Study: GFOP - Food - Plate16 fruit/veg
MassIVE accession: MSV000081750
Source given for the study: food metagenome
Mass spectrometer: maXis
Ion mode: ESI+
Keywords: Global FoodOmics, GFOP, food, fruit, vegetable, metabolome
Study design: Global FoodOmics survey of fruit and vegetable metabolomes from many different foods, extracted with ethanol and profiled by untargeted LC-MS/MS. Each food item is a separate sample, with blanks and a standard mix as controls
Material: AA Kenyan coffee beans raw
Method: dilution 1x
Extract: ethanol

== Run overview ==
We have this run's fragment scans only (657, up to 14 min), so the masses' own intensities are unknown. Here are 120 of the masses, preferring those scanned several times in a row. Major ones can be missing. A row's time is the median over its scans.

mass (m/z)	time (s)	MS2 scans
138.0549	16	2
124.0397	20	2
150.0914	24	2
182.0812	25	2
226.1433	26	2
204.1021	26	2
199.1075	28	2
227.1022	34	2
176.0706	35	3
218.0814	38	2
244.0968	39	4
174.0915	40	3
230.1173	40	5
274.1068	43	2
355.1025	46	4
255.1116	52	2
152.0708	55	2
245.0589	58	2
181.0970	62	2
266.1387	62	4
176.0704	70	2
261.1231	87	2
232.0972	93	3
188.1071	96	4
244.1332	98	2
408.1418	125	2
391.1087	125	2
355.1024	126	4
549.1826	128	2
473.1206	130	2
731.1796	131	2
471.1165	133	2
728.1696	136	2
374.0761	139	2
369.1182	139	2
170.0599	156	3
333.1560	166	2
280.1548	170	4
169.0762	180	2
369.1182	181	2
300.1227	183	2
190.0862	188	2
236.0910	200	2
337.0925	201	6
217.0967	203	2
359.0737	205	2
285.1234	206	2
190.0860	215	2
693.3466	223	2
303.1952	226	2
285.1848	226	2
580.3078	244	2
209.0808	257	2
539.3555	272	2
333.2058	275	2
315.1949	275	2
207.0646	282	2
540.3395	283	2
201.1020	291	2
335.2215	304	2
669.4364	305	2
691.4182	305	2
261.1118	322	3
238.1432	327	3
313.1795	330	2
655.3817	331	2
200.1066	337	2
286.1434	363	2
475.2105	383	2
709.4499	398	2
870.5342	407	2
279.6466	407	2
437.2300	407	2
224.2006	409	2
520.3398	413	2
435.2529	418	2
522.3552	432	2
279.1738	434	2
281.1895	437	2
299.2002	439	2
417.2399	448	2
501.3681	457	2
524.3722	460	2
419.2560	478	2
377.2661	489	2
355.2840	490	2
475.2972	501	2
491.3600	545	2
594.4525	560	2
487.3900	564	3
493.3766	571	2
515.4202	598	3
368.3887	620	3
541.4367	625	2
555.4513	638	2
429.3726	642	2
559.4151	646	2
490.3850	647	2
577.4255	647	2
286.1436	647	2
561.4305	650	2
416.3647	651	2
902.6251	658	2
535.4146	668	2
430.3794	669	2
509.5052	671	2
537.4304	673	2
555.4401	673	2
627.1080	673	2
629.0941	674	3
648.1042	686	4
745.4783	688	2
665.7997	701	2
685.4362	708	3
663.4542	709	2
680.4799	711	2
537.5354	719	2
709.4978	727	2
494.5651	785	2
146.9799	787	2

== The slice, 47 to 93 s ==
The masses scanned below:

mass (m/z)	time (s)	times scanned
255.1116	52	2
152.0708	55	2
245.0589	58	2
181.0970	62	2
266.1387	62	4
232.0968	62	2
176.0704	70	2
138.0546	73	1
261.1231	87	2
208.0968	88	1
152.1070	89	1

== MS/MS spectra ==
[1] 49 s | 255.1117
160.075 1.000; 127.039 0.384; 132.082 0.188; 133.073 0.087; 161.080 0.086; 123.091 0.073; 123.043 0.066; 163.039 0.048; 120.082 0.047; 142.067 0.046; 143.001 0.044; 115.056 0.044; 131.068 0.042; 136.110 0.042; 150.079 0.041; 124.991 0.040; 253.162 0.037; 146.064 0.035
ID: By mass alone: 123.091 C7H11N2+.

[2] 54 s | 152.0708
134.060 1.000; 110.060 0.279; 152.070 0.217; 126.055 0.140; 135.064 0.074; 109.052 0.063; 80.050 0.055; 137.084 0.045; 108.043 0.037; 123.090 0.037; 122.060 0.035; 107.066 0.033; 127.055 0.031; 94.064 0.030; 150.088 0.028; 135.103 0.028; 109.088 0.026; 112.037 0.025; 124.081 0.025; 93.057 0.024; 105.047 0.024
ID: C8H10NO2+; most likely C8H9NO2 as [M+H]+. No structure assigned. (p = 0.97).
Peak formulas, by exact mass: 80.050: C5H6N+ (C3H4O2 lost); 110.060: C6H8NO+ (C2H2O lost); 126.055: C6H8NO2+ (C2H2 lost); 134.060: C8H8NO+ (H2O lost); 152.070: C8H10NO2+ (precursor)

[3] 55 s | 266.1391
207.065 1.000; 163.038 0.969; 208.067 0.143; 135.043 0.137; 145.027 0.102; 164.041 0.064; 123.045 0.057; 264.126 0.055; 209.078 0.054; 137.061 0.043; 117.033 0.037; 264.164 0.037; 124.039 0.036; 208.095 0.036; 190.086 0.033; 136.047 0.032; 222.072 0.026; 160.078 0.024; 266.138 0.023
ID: Mass differences fit C3H9N to 207.065. By mass alone: 123.045 C7H7O2+.

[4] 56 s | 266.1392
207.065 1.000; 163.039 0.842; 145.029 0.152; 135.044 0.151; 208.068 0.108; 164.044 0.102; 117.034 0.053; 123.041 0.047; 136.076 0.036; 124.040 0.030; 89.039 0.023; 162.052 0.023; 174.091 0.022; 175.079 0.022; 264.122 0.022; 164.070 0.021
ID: Tentative: Caffeoylcholine (C14H20NO4, [M]+), C[N+](C)(C)CCOC(=O)C=Cc1ccc(O)c(O)c1, or a close isomer.
Peak formulas, by exact mass: 117.034: C8H5O+; 135.044: C8H7O2+; 145.029: C9H5O2+; 163.039: C9H7O3+; 207.065: C11H11O4+ (C3H9N lost)

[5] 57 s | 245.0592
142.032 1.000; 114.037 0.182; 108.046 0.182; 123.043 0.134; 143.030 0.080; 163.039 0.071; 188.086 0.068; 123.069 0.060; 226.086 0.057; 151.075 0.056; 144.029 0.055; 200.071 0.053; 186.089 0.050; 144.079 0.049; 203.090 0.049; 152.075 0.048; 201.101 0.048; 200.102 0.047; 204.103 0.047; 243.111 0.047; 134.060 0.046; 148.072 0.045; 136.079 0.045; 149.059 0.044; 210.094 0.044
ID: C9H13N2O4S+; most likely C9H12N2O4S as [M+H]+. No structure assigned. (p = 0.79). Class: Carboxylic acids and derivatives.
Peak formulas, by exact mass: 114.037: C5H8NS+; 134.060: C8H8NO+; 142.032: C6H8NOS+; 144.029: C5H6NO4+; 151.075: C9H11O2+ (H2N2O2S lost); 163.039: C9H7O3+

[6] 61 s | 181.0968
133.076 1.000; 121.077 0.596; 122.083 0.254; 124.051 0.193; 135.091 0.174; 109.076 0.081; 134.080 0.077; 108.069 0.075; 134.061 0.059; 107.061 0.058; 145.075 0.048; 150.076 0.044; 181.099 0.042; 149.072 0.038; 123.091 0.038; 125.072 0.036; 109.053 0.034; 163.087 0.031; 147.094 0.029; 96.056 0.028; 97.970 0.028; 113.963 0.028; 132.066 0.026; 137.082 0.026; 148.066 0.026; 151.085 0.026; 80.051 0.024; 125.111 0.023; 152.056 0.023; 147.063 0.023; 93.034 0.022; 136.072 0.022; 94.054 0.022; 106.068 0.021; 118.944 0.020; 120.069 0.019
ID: Ion formula C9H13N2O2+; adduct and structure open. (p = 1.00).
Peak formulas, by exact mass: 107.061: C6H7N2+ (C3H6O2 lost); 109.076: C6H9N2+ (C3H4O2 lost); 121.077: C7H9N2+ (C2H4O2 lost); 122.083: C7H10N2+•; 133.076: C8H9N2+ (CH4O2 lost); 134.061: C8H8NO+ (CH5NO lost); 135.091: C8H11N2+ (CH2O2 lost); 181.099: C9H13N2O2+ (precursor)

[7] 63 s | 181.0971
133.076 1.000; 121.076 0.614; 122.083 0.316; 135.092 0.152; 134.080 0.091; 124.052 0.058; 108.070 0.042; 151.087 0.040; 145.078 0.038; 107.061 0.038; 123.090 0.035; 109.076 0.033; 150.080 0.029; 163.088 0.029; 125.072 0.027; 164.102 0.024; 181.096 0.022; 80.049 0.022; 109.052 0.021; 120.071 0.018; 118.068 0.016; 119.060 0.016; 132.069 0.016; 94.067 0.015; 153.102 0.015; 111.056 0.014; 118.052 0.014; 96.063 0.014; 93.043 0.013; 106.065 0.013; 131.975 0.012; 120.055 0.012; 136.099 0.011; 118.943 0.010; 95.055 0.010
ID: Ion formula C9H13N2O2+; adduct and structure open. (p = 1.00).
Peak formulas, by exact mass: 121.076: C7H9N2+ (C2H4O2 lost); 122.083: C7H10N2+•; 133.076: C8H9N2+ (CH4O2 lost); 135.092: C8H11N2+ (CH2O2 lost); 151.087: C8H11N2O+ (CH2O lost); 181.096: C9H13N2O2+ (precursor)

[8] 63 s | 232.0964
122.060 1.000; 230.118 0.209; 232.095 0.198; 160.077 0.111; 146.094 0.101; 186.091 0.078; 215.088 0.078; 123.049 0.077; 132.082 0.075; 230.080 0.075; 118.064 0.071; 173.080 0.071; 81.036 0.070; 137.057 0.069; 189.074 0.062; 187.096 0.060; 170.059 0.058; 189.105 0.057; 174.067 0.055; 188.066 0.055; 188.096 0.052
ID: Tentative composition C13H14NO3+. (p = 0.75).
Peak formulas, by exact mass: 118.064: C8H8N+; 122.060: C7H8NO+; 160.077: C10H10NO+ (C3H4O2 lost); 186.091: C12H12NO+ (CH2O2 lost); 232.095: C13H14NO3+ (precursor)

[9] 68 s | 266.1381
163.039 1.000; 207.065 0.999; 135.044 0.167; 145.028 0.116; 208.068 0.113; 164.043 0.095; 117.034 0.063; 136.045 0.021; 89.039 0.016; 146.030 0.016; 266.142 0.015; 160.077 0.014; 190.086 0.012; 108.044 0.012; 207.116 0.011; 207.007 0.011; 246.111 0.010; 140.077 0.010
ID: Level 3: C14H20NO4 | [M]+ | Caffeoylcholine or isomer | C[N+](C)(C)CCOC(=O)C=Cc1ccc(O)c(O)c1.
Peak formulas, by exact mass: 117.034: C8H5O+; 135.044: C8H7O2+; 145.028: C9H5O2+; 163.039: C9H7O3+; 207.065: C11H11O4+ (C3H9N lost)

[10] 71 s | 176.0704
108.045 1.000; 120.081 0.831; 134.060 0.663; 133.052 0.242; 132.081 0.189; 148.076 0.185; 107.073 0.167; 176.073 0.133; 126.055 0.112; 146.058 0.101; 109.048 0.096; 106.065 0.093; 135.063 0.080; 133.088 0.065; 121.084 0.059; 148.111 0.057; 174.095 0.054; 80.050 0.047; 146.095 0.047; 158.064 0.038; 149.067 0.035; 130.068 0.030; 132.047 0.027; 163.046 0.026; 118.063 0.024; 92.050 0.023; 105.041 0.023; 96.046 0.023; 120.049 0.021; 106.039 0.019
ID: C10H10NO2+; most likely C10H9NO2 as [M+H]+. No structure assigned. (p = 0.80).
Peak formulas, by exact mass: 80.050: C5H6N+ (C5H4O2 lost); 106.065: C7H8N+ (C3H2O2 lost); 107.073: C7H9N+•; 108.045: C6H6NO+ (C4H4O lost); 120.081: C8H10N+ (C2O2 lost); 126.055: C6H8NO2+ (C4H2 lost); 132.081: C9H10N+ (CO2 lost); 133.052: C8H7NO+•; 134.060: C8H8NO+ (C2H2O lost); 148.076: C9H10NO+ (CO lost)

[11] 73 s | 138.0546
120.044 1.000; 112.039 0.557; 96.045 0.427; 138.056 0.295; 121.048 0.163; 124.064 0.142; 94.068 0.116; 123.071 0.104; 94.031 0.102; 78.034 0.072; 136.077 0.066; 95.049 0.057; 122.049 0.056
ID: Ion formula C7H8NO2+; adduct and structure open. (p = 1.00).
Peak formulas, by exact mass: 78.034: C5H4N+ (C2H4O2 lost); 95.049: C6H7O+ (HNCO lost); 96.045: C5H6NO+ (C2H2O lost); 112.039: C5H6NO2+ (C2H2 lost); 120.044: C7H6NO+ (H2O lost); 138.056: C7H8NO2+ (precursor)

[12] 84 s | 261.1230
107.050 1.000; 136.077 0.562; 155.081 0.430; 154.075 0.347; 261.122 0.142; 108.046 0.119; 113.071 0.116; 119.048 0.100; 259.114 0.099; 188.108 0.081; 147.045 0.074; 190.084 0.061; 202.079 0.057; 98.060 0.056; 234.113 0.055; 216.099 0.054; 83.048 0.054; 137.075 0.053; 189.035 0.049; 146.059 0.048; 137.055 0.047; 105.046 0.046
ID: [M+H]+ of C14H16N2O3; a weak lead is cyclo(tyrosyl-prolyl), O=C1NC(Cc2ccc(O)cc2)C(=O)N2CCCC12 or something close to it. This scan alone may not settle the call. (p = 0.66).
Peak formulas, by exact mass: 98.060: C5H8NO+; 107.050: C7H7O+; 113.071: C5H9N2O+; 119.048: C8H7O+; 136.077: C8H10NO+; 155.081: C7H11N2O2+; 234.113: C13H16NO3+ (HCN lost); 261.122: C14H17N2O3+ (precursor)

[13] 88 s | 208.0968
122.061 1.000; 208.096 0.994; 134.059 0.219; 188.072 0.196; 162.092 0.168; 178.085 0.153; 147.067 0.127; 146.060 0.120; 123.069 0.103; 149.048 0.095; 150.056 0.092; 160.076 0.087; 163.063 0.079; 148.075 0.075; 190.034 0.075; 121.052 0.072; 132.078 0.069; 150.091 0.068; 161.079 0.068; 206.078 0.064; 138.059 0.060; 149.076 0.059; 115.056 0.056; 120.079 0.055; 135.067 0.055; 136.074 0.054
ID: Tentative composition C11H14NO3+. The call may need more than this one scan. (p = 0.80).
Peak formulas, by exact mass: 122.061: C7H8NO+ (C4H6O2 lost); 146.060: C9H8NO+ (C2H6O2 lost); 148.075: C9H10NO+ (C2H4O2 lost); 150.056: C8H8NO2+ (C3H6O lost); 150.091: C9H12NO+ (C2H2O2 lost); 160.076: C10H10NO+ (CH4O2 lost); 162.092: C10H12NO+ (CH2O2 lost); 208.096: C11H14NO3+ (precursor)

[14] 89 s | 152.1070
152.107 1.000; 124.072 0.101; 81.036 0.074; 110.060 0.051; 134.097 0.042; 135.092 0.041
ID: C9H14NO+; most likely C9H13NO as [M+H]+. No structure assigned.

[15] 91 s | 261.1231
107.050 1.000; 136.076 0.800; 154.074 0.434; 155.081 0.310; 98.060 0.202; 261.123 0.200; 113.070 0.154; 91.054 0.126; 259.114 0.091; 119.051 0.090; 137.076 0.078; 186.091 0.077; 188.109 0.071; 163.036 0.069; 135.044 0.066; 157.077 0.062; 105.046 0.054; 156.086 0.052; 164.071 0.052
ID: Formula C14H16N2O3, ion [M+H]+. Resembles cyclo(tyrosyl-prolyl) (c1cc(CC2N=C(O)C3CCCN3C2=O)ccc1O) but not peak for peak; possibly an isomer.
Peak formulas, by exact mass: 91.054: C7H7+; 98.060: C5H8NO+; 107.050: C7H7O+; 136.076: C8H10NO+; 154.074: C7H10N2O2+•; 155.081: C7H11N2O2+; 261.123: C14H17N2O3+ (precursor)

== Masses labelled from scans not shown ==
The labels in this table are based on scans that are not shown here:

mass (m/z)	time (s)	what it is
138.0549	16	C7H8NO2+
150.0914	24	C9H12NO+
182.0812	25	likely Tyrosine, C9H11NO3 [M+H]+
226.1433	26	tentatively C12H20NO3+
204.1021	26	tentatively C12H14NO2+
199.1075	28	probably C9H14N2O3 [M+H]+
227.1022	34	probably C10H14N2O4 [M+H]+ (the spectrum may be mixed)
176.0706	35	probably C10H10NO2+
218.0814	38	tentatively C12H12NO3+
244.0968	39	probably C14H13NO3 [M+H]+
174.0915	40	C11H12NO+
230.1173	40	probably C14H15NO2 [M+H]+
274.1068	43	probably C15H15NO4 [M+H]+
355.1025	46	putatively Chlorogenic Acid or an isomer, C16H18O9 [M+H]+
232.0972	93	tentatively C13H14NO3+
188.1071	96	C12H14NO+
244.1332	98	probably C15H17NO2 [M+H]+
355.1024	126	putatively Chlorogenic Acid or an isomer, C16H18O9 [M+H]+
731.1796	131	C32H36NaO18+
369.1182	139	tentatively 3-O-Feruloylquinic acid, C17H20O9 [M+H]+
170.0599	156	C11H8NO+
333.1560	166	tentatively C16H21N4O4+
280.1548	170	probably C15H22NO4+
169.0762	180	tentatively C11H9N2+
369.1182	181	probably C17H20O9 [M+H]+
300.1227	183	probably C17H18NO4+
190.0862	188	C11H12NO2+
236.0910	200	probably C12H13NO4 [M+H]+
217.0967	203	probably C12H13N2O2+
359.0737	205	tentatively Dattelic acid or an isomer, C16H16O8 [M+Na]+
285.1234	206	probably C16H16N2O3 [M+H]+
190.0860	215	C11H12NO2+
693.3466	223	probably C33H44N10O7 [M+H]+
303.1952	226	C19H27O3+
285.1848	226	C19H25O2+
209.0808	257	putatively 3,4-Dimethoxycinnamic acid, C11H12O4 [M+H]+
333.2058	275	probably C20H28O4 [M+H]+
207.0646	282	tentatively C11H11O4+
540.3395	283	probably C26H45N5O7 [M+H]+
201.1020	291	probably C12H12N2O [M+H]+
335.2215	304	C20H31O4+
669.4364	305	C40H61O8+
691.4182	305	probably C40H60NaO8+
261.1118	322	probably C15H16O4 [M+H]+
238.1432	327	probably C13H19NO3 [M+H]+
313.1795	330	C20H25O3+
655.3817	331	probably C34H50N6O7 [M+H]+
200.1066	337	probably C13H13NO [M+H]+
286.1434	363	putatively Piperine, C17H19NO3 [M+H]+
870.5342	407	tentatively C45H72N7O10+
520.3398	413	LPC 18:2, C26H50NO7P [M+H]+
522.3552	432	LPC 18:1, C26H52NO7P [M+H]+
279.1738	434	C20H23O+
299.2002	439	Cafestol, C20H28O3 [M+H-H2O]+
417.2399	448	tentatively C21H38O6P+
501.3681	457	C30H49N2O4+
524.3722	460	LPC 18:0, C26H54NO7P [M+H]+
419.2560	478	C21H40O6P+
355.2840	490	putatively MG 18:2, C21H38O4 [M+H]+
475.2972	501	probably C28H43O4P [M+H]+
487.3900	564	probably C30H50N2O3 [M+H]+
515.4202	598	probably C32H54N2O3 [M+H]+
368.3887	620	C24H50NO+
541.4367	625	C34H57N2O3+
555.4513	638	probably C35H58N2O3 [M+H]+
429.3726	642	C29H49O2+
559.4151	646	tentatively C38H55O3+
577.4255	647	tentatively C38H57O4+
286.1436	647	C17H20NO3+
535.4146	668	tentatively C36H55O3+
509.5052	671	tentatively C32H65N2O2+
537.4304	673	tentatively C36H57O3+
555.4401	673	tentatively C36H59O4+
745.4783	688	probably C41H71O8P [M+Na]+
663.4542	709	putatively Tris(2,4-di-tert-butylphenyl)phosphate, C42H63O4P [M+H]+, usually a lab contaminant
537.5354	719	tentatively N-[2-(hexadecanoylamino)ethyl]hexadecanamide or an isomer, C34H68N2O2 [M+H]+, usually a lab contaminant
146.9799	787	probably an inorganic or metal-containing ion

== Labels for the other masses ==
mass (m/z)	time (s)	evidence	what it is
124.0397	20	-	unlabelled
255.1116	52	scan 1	unlabelled
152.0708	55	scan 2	probably C8H9NO2 [M+H]+
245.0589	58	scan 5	probably C9H12N2O4S [M+H]+
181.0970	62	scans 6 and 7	C9H13N2O2+
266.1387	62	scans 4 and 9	tentatively Caffeoylcholine or an isomer, C14H20NO4 [M]+
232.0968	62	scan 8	tentatively C13H14NO3+
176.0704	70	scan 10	probably C10H9NO2 [M+H]+
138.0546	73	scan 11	C7H8NO2+
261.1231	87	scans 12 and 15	tentatively cyclo(tyrosyl-prolyl) or an isomer, C14H16N2O3 [M+H]+
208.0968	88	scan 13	tentatively C11H14NO3+
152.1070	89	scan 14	probably C9H13NO [M+H]+
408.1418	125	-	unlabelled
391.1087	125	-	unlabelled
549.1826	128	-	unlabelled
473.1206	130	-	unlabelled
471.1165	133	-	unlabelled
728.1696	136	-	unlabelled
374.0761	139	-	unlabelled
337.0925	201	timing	probably [M+H]+ of the molecule that gives 359.0737 (tentatively Dattelic acid or an isomer)
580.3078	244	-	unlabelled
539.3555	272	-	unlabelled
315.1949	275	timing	probably [M+H-H2O]+ of the molecule that gives 333.2058 (C20H28O4)
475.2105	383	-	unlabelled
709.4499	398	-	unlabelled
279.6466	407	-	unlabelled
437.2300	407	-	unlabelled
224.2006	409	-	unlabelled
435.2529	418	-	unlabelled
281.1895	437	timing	probably [M+H-2H2O]+ of the molecule that gives 299.2002 (Cafestol)
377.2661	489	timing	probably [M+Na]+ of the molecule that gives 355.2840 (putatively MG 18:2)
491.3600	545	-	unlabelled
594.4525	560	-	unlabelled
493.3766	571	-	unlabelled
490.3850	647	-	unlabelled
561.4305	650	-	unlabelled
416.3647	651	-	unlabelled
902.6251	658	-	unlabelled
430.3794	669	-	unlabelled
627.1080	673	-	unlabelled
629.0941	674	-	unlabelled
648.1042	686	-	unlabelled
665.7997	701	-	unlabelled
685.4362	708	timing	probably [M+Na]+ of the molecule that gives 663.4542 (putatively Tris(2,4-di-tert-butylphenyl)phosphate), usually a lab contaminant
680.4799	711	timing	probably [M+NH4]+ of the molecule that gives 663.4542 (putatively Tris(2,4-di-tert-butylphenyl)phosphate), usually a lab contaminant
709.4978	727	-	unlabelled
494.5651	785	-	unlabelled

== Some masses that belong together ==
- At 205 s, 2 masses probably come from one molecule, tentatively Dattelic acid or an isomer (C16H16O8): 359.0737 [M+Na]+ and 337.0925 [M+H]+.
- At 275 s, 2 masses probably come from one molecule, C20H28O4: 333.2058 [M+H]+ and 315.1949 [M+H-H2O]+.
- At 439 s, 2 masses probably come from one molecule, Cafestol (C20H28O3): 299.2002 [M+H-H2O]+ and 281.1895 [M+H-2H2O]+.
- At 490 s, 2 masses probably come from one molecule, putatively MG 18:2 (C21H38O4): 355.2840 [M+H]+ and 377.2661 [M+Na]+.
- At 709 s, 3 masses probably come from one molecule, putatively Tris(2,4-di-tert-butylphenyl)phosphate (C42H63O4P), usually a lab contaminant: 663.4542 [M+H]+, 685.4362 [M+Na]+ and 680.4799 [M+NH4]+.